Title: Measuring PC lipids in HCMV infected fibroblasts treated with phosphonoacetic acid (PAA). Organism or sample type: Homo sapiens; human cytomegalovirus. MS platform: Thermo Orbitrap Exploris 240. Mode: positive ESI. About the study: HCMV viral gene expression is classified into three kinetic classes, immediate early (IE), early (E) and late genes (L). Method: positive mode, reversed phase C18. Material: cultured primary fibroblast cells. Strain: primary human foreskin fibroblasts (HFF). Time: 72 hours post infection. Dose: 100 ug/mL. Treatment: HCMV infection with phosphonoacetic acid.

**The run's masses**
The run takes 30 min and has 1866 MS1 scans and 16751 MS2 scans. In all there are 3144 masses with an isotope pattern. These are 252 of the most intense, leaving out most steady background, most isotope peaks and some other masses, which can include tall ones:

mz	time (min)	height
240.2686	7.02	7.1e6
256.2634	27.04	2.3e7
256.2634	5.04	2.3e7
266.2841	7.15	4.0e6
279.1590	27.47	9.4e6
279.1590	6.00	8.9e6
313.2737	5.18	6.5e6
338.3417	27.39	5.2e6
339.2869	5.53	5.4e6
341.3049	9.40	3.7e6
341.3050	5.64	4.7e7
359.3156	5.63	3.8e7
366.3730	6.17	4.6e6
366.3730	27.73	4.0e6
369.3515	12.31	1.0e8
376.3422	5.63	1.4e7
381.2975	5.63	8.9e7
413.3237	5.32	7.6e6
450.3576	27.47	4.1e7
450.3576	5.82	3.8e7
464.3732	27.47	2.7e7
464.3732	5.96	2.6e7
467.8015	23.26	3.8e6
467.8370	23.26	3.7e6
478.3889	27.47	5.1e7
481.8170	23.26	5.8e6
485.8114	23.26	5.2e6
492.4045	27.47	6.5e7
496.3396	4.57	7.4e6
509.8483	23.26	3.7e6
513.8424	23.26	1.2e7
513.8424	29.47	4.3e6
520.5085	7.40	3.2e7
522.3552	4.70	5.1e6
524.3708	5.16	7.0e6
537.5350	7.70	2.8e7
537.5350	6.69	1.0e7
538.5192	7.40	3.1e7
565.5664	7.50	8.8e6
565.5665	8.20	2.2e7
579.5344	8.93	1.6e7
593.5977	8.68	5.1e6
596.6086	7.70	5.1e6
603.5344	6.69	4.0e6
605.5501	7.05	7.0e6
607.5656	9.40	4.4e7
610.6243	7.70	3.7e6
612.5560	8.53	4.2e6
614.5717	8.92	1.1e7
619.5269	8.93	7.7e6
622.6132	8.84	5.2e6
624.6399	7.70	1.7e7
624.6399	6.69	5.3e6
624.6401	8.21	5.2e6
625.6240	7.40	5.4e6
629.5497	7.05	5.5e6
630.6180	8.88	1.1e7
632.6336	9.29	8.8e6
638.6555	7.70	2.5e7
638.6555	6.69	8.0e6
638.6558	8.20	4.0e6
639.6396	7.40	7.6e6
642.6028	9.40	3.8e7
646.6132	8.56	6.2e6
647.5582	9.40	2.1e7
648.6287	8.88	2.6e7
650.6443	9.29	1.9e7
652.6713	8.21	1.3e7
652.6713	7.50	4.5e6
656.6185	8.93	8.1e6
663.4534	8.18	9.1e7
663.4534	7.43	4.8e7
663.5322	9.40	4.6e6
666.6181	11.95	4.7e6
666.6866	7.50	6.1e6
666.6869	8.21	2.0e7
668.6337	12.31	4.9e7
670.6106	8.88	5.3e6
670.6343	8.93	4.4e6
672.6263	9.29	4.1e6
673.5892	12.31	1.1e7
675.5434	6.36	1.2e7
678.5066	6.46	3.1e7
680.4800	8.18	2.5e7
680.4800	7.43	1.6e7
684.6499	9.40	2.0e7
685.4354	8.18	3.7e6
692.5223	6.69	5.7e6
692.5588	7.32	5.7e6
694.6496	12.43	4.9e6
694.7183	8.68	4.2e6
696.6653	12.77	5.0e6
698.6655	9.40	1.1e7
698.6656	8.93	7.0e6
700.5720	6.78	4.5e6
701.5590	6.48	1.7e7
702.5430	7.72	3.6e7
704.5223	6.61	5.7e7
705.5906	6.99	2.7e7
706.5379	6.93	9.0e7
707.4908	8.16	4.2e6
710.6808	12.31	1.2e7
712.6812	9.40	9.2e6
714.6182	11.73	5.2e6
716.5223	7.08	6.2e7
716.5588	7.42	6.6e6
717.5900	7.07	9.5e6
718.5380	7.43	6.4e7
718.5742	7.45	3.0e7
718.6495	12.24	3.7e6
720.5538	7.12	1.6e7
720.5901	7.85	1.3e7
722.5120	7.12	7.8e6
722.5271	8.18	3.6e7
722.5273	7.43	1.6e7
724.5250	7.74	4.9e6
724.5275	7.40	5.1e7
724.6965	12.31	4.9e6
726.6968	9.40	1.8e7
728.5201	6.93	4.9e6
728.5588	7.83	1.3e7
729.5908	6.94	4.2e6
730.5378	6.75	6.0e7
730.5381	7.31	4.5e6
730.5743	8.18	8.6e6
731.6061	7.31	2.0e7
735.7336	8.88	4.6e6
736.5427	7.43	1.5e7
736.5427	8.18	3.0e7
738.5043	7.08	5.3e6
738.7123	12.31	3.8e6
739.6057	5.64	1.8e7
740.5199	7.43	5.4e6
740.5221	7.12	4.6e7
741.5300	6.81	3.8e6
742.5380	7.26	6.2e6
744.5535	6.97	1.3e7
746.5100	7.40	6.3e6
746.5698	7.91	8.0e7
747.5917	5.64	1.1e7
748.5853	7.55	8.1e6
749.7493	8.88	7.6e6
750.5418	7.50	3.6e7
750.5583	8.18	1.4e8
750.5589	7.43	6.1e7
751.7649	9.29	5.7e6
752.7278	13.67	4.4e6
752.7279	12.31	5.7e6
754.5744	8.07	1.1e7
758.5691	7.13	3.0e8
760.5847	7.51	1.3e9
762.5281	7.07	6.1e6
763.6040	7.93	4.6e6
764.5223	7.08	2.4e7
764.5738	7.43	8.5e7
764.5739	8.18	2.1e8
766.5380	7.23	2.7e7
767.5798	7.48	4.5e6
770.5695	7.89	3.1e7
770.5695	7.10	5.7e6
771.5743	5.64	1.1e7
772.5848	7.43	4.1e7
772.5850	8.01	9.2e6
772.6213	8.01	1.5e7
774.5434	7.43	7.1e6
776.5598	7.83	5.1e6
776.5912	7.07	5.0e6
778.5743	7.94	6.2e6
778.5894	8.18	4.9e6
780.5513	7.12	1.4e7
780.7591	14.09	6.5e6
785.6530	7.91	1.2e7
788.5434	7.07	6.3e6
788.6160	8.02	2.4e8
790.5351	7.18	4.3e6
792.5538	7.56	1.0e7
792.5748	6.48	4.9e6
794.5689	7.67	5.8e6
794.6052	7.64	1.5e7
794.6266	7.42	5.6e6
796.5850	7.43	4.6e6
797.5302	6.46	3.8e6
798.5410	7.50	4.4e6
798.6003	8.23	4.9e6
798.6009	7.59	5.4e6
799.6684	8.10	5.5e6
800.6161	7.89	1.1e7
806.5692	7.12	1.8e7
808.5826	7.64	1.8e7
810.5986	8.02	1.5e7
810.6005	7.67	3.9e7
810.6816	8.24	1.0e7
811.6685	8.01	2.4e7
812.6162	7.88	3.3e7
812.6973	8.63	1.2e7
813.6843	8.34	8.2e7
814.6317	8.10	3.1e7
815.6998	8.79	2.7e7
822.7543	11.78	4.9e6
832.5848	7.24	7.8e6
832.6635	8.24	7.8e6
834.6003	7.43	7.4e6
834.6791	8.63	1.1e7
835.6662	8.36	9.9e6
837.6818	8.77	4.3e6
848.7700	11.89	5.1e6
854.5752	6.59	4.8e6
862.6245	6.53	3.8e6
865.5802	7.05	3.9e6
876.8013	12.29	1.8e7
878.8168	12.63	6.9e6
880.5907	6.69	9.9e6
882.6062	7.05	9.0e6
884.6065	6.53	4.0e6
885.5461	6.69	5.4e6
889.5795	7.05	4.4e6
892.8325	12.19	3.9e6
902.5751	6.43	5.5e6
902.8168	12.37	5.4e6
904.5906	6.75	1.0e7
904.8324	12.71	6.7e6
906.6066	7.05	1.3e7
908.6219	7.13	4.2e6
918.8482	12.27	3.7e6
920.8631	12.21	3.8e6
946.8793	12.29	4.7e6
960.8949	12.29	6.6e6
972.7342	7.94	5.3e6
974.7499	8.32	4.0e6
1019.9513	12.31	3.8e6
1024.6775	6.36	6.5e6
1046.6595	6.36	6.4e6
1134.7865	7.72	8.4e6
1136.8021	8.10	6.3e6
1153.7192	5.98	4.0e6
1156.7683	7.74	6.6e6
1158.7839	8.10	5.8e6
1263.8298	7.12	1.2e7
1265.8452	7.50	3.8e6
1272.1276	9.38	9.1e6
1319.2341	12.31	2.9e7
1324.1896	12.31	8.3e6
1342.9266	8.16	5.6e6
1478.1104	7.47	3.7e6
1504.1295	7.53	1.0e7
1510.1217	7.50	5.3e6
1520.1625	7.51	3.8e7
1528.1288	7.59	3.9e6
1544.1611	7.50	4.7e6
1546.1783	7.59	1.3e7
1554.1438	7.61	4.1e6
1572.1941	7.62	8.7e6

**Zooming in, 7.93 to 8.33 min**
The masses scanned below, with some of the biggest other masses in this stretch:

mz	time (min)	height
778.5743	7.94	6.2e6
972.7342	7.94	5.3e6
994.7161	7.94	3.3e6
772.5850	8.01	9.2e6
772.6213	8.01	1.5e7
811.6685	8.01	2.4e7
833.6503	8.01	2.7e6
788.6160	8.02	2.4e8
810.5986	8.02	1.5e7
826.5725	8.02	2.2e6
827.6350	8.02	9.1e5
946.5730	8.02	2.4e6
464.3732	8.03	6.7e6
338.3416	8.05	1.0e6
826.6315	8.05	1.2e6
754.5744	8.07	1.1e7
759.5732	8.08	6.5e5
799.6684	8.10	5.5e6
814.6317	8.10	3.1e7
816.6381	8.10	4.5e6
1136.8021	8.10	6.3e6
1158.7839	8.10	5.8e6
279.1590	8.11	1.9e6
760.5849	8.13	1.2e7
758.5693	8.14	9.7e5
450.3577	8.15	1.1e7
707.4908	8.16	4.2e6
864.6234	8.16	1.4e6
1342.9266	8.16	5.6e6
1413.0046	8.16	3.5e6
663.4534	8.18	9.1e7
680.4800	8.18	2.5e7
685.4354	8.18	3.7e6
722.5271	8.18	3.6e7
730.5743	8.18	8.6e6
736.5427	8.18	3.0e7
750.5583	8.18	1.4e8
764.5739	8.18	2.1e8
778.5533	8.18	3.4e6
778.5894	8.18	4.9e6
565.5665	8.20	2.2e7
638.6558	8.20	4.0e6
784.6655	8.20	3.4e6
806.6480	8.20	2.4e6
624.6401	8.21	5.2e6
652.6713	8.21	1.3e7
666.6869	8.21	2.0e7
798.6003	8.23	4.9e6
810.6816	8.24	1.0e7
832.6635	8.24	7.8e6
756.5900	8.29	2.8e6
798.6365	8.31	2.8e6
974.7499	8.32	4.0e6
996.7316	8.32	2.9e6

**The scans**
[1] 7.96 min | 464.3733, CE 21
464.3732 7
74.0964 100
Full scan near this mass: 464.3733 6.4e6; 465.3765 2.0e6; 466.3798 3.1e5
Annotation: Ion formula probably C28H50NO4+.
Peak formulas, by exact mass:
- m/z 74.0964 C4H12N+
- m/z 464.3732 C28H50NO4+ (precursor)

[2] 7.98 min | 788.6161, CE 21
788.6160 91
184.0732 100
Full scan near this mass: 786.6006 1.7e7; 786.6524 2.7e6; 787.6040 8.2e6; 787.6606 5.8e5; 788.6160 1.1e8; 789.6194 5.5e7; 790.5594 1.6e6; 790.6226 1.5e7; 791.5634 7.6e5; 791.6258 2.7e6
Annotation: C44H87NO8P+; most likely C44H86NO8P as [M+H]+. No structure assigned.
Peak formulas, by exact mass:
- m/z 184.0732 C5H15NO4P+
- m/z 788.6160 C44H87NO8P+ (precursor)

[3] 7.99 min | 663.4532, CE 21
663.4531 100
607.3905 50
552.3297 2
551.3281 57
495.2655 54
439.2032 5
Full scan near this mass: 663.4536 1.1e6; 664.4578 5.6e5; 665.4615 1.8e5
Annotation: Likely Tris(2,4-di-tert-butylphenyl)phosphate, CC(C)(C)c1ccc(OP(=O)(Oc2ccc(C(C)(C)C)cc2C(C)(C)C)Oc2ccc(C(C)(C)C)cc2C(C)(C)C)c(C(C)(C)C)c1 (C42H63O4P, [M+H]+).
Structure candidates for C42H63O4P [M+H]+, most likely first:
- Tris(2,4-di-tert-butylphenyl)phosphate, CC(C)(C)c1ccc(OP(=O)(Oc2ccc(C(C)(C)C)cc2C(C)(C)C)Oc2ccc(C(C)(C)C)cc2C(C)(C)C)c(C(C)(C)C)c1: 81%
- not listed: 19%
Peak formulas, by exact mass:
- m/z 439.2032 C26H32O4P+
- m/z 495.2655 C30H40O4P+
- m/z 551.3281 C34H48O4P+
- m/z 607.3905 C38H56O4P+
- m/z 663.4531 C42H64O4P+ (precursor)

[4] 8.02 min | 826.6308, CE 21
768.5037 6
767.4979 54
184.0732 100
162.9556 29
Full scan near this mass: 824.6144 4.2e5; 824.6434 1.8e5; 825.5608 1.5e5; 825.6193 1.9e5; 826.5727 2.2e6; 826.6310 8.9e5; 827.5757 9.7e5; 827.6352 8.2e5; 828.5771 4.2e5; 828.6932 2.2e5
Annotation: Ion formula probably C47H89NO8P+. A better scan would help confirm this. The spectrum may be mixed.
Peak formulas, by exact mass:
- m/z 184.0732 C5H15NO4P+

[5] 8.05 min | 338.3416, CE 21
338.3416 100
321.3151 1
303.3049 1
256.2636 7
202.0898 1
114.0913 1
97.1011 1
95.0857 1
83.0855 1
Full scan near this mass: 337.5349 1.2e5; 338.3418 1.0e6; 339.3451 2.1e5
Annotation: C22H44NO+; most likely C22H43NO as [M+H]+. No structure assigned.
Structure candidates for C22H43NO [M+H]+, most likely first:
- N-cyclohexylhexadecanamide, CCCCCCCCCCCCCCCC(=O)NC1CCCCC1: 11%
- not listed: 89%
Peak formulas, by exact mass:
- m/z 83.0855 C6H11+
- m/z 95.0857 C7H11+
- m/z 97.1011 C7H13+
- m/z 114.0913 C6H12NO+
- m/z 256.2636 C16H34NO+
- m/z 303.3049 C22H39+
- m/z 321.3151 C22H41O+
- m/z 338.3416 C22H44NO+ (precursor)

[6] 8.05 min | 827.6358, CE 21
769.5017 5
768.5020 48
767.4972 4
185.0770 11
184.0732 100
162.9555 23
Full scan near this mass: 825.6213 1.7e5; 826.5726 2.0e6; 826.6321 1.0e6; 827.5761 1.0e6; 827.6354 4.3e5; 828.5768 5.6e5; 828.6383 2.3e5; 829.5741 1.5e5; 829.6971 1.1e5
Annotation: Ion formula probably C47H89NO8P+. The spectrum may be mixed.

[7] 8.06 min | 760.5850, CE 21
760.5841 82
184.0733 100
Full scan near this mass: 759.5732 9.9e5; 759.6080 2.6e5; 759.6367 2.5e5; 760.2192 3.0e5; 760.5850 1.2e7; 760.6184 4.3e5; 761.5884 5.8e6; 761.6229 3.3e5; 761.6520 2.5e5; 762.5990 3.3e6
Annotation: C42H83NO8P+; most likely C42H82NO8P as [M+H]+. No structure assigned.
Peak formulas, by exact mass:
- m/z 184.0733 C5H15NO4P+
- m/z 760.5841 C42H83NO8P+ (precursor)

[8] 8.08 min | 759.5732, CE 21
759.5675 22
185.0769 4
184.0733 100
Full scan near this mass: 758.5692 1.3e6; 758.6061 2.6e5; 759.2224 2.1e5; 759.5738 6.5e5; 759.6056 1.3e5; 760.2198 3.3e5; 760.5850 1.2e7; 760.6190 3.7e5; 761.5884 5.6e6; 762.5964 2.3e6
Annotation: Tentatively the lipid PC 34:2 (C42H80NO8P, [M+H]+). What was isolated is the M+1 isotope of that ion. The spectrum may be mixed.

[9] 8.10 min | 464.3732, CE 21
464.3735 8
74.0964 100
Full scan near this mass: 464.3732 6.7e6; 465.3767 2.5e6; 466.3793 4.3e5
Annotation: Ion formula probably C28H50NO4+.
Peak formulas, by exact mass:
- m/z 74.0964 C4H12N+
- m/z 464.3735 C28H50NO4+ (precursor)

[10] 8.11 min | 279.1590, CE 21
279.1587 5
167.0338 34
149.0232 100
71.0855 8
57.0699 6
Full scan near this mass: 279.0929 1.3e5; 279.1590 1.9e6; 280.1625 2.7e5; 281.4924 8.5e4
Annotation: Tentatively MEHP, CCCCC(CC)COC(=O)c1ccccc1C(=O)O (C16H22O4, [M+H]+).
Structure candidates for C16H22O4 [M+H]+, most likely first:
- MEHP, CCCCC(CC)COC(=O)c1ccccc1C(=O)O: 67%
- Octyl hydrogen phthalate, CCCCCCCCOC(=O)c1ccccc1C(=O)O: 4%
- not listed: 29%
Peak formulas, by exact mass:
- m/z 57.0699 C4H9+
- m/z 71.0855 C5H11+
- m/z 149.0232 C8H5O3+
- m/z 167.0338 C8H7O4+
- m/z 279.1587 C16H23O4+ (precursor)

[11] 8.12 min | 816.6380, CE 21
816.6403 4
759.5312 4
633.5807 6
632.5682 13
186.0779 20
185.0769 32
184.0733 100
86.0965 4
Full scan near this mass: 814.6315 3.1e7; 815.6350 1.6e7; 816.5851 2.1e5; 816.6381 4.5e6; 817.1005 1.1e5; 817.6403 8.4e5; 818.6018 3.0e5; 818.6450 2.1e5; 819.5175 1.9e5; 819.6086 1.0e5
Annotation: Probably PC 38:2, C46H88NO8P, as [M+H]+. What was isolated is the M+2 isotope of that ion.

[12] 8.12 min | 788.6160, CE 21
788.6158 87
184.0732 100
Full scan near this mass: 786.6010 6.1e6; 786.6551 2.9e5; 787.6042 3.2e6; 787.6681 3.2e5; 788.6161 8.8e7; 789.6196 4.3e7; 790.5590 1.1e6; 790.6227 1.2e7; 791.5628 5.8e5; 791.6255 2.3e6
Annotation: C44H87NO8P+; most likely C44H86NO8P as [M+H]+. No structure assigned.
Peak formulas, by exact mass:
- m/z 184.0732 C5H15NO4P+
- m/z 788.6158 C44H87NO8P+ (precursor)

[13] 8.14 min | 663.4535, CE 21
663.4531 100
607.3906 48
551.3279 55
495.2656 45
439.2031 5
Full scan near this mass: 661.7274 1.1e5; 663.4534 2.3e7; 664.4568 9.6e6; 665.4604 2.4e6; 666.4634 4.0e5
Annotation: Likely Tris(2,4-di-tert-butylphenyl)phosphate, CC(C)(C)c1ccc(OP(=O)(Oc2ccc(C(C)(C)C)cc2C(C)(C)C)Oc2ccc(C(C)(C)C)cc2C(C)(C)C)c(C(C)(C)C)c1 (C42H63O4P, [M+H]+).
Structure candidates for C42H63O4P [M+H]+, most likely first:
- Tris(2,4-di-tert-butylphenyl)phosphate, CC(C)(C)c1ccc(OP(=O)(Oc2ccc(C(C)(C)C)cc2C(C)(C)C)Oc2ccc(C(C)(C)C)cc2C(C)(C)C)c(C(C)(C)C)c1: 81%
- not listed: 19%
Peak formulas, by exact mass:
- m/z 439.2031 C26H32O4P+
- m/z 495.2656 C30H40O4P+
- m/z 551.3279 C34H48O4P+
- m/z 607.3906 C38H56O4P+
- m/z 663.4531 C42H64O4P+ (precursor)

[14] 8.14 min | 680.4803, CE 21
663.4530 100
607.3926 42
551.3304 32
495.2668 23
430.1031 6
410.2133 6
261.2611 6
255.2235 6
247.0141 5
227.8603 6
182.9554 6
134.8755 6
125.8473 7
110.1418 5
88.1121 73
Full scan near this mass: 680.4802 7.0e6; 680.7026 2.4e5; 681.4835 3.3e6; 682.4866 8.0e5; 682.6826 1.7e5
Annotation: Elutes with scan 3, and together they fit one molecule, C42H63O4P, as [M+H]+ there and [M+NH4]+ here. So this ion is probably C42H67NO4P+.
Peak formulas, by exact mass:
- m/z 495.2668 C30H40O4P+
- m/z 607.3926 C38H56O4P+
- m/z 663.4530 C42H64O4P+

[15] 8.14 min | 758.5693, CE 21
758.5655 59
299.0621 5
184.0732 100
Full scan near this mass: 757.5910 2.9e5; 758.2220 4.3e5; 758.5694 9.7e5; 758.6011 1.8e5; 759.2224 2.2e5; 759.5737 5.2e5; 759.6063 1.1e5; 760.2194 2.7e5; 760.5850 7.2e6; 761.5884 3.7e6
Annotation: Fragments are those of a phosphatidylcholine. Mass fits PC 34:2, C42H80NO8P, as [M+H]+.
Peak formulas, by exact mass:
- m/z 184.0732 C5H15NO4P+
- m/z 758.5655 C42H81NO8P+ (precursor)

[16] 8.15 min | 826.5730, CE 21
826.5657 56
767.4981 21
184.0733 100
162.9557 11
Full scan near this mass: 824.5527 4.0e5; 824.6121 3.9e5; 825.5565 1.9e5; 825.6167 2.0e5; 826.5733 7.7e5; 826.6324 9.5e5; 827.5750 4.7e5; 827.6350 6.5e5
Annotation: Appears at about the same time as scan 2, and the two masses fit one molecule, C44H86NO8P, as [M+H]+ there and [M+K]+ here. Without that clue: No formula scored well. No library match. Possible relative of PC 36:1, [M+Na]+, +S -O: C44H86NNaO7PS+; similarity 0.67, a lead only. The spectrum may be mixed.

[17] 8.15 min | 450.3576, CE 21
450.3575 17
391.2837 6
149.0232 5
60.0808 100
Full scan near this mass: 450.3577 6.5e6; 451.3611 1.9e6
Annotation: Composition C27H48NO4+; not identified further.
Peak formulas, by exact mass:
- m/z 60.0808 C3H10N+
- m/z 149.0232 C8H5O3+
- m/z 391.2837 C24H39O4+
- m/z 450.3575 C27H48NO4+ (precursor)

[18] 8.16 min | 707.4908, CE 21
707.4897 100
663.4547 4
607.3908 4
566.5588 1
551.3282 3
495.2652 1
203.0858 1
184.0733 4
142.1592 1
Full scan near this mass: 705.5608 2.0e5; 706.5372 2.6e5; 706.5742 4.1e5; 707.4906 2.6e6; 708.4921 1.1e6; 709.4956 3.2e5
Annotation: Tentative formulas, best first: C43H68N2O4P+ 0.19. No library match.

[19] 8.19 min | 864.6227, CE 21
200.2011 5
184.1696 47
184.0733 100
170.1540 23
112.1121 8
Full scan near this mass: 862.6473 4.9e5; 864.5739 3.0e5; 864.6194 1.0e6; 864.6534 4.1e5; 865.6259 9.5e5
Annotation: No formula scored well. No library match.

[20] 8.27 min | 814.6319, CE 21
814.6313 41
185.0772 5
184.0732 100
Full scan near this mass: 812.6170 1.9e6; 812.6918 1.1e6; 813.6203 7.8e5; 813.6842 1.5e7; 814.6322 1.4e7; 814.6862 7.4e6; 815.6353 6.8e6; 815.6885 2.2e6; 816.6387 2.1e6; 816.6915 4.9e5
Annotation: C46H89NO8P+; most likely C46H88NO8P as [M+H]+. No structure assigned.
Peak formulas, by exact mass:
- m/z 184.0732 C5H15NO4P+
- m/z 814.6313 C46H89NO8P+ (precursor)

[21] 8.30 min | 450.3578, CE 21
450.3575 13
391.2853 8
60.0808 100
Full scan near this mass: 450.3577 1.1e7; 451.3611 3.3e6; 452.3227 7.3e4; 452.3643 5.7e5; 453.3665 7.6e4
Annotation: Composition C27H48NO4+; not identified further.
Peak formulas, by exact mass:
- m/z 60.0808 C3H10N+
- m/z 391.2853 C24H39O4+
- m/z 450.3575 C27H48NO4+ (precursor)

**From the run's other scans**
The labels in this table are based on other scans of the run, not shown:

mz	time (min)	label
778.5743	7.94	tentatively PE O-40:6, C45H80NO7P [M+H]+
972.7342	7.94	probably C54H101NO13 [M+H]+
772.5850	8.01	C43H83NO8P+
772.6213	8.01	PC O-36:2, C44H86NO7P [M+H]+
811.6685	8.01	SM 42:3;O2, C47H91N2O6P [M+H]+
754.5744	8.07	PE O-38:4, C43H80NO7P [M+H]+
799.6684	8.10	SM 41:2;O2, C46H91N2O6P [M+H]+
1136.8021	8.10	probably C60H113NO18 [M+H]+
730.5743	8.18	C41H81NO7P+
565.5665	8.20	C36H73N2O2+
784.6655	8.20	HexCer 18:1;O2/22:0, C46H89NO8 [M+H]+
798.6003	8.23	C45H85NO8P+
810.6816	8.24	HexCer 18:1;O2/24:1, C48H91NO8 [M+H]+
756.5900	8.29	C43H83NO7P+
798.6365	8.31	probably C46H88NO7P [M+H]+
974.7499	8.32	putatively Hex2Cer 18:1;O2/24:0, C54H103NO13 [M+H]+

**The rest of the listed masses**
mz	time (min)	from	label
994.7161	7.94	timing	probably [M+Na]+ of the molecule that gives 972.7342 (C54H101NO13)
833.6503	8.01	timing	probably [M+Na]+ of the molecule that gives 811.6685 (SM 42:3;O2)
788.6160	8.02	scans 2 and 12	probably C44H86NO8P [M+H]+
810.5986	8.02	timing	probably [M+Na]+ of the molecule that gives 788.6160 (C44H86NO8P)
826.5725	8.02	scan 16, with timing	probably [M+K]+ of the molecule that gives 788.6160 (C44H86NO8P)
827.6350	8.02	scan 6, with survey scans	probably an isotope peak of 826.6315
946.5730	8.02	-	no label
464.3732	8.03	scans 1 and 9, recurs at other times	tentatively C28H50NO4+ (perhaps background, or a peak's tail)
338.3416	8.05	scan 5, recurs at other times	probably C22H43NO [M+H]+ (perhaps background, or a peak's tail)
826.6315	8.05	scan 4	tentatively C47H89NO8P+ (the spectrum may be mixed)
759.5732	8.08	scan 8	perhaps an isotope peak of C42H81NO8P+
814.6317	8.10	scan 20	probably C46H88NO8P [M+H]+
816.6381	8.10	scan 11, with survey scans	probably an isotope peak of 814.6317
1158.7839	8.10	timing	probably [M+Na]+ of the molecule that gives 1136.8021 (C60H113NO18)
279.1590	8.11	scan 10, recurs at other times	tentatively MEHP, C16H22O4 [M+H]+, usually a lab contaminant (perhaps background, or a peak's tail)
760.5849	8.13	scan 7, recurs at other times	probably C42H82NO8P [M+H]+ (perhaps background, or a peak's tail)
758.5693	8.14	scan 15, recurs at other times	PC 34:2, C42H80NO8P [M+H]+ (perhaps background, or a peak's tail)
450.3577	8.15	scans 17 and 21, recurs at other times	C27H48NO4+ (perhaps background, or a peak's tail)
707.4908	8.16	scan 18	no label
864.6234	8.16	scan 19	no label
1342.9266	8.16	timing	probably [2M+NH4]+ of the molecule that gives 663.4534 (likely Tris(2,4-di-tert-butylphenyl)phosphate), usually a lab contaminant
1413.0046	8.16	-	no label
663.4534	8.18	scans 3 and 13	likely Tris(2,4-di-tert-butylphenyl)phosphate, C42H63O4P [M+H]+, usually a lab contaminant
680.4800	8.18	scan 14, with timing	probably [M+NH4]+ of the molecule that gives 663.4534 (likely Tris(2,4-di-tert-butylphenyl)phosphate), usually a lab contaminant
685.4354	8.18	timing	probably [M+Na]+ of the molecule that gives 663.4534 (likely Tris(2,4-di-tert-butylphenyl)phosphate), usually a lab contaminant
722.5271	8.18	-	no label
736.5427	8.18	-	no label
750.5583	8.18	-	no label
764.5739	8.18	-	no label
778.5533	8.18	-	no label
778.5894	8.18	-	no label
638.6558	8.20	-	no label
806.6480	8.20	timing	probably [M+Na]+ of the molecule that gives 784.6655 (HexCer 18:1;O2/22:0)
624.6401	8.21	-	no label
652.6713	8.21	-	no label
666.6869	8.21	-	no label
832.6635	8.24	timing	probably [M+Na]+ of the molecule that gives 810.6816 (HexCer 18:1;O2/24:1)
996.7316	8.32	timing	probably [M+Na]+ of the molecule that gives 974.7499 (putatively Hex2Cer 18:1;O2/24:0)

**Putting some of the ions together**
- At 7.94 min, 2 masses probably come from one molecule, C54H101NO13: 972.7342 [M+H]+ and 994.7161 [M+Na]+.
- At 8.01 min, 2 masses probably come from one molecule, SM 42:3;O2 (C47H91N2O6P): 811.6685 [M+H]+ and 833.6503 [M+Na]+.
- At 8.02 min, 3 masses probably come from one molecule, C44H86NO8P: 788.6160 [M+H]+, 810.5986 [M+Na]+ and 826.5725 [M+K]+.
- At 8.10 min, 2 masses probably come from one molecule, C60H113NO18: 1136.8021 [M+H]+ and 1158.7839 [M+Na]+.
- At 8.18 min, 4 masses probably come from one molecule, likely Tris(2,4-di-tert-butylphenyl)phosphate (C42H63O4P), usually a lab contaminant: 663.4534 [M+H]+, 685.4354 [M+Na]+, 680.4800 [M+NH4]+ and 1342.9266 [2M+NH4]+.
- At 8.20 min, 2 masses probably come from one molecule, HexCer 18:1;O2/22:0 (C46H89NO8): 784.6655 [M+H]+ and 806.6480 [M+Na]+.
- At 8.24 min, 2 masses probably come from one molecule, HexCer 18:1;O2/24:1 (C48H91NO8): 810.6816 [M+H]+ and 832.6635 [M+Na]+.
- At 8.32 min, 2 masses probably come from one molecule, putatively Hex2Cer 18:1;O2/24:0 (C54H103NO13): 974.7499 [M+H]+ and 996.7316 [M+Na]+.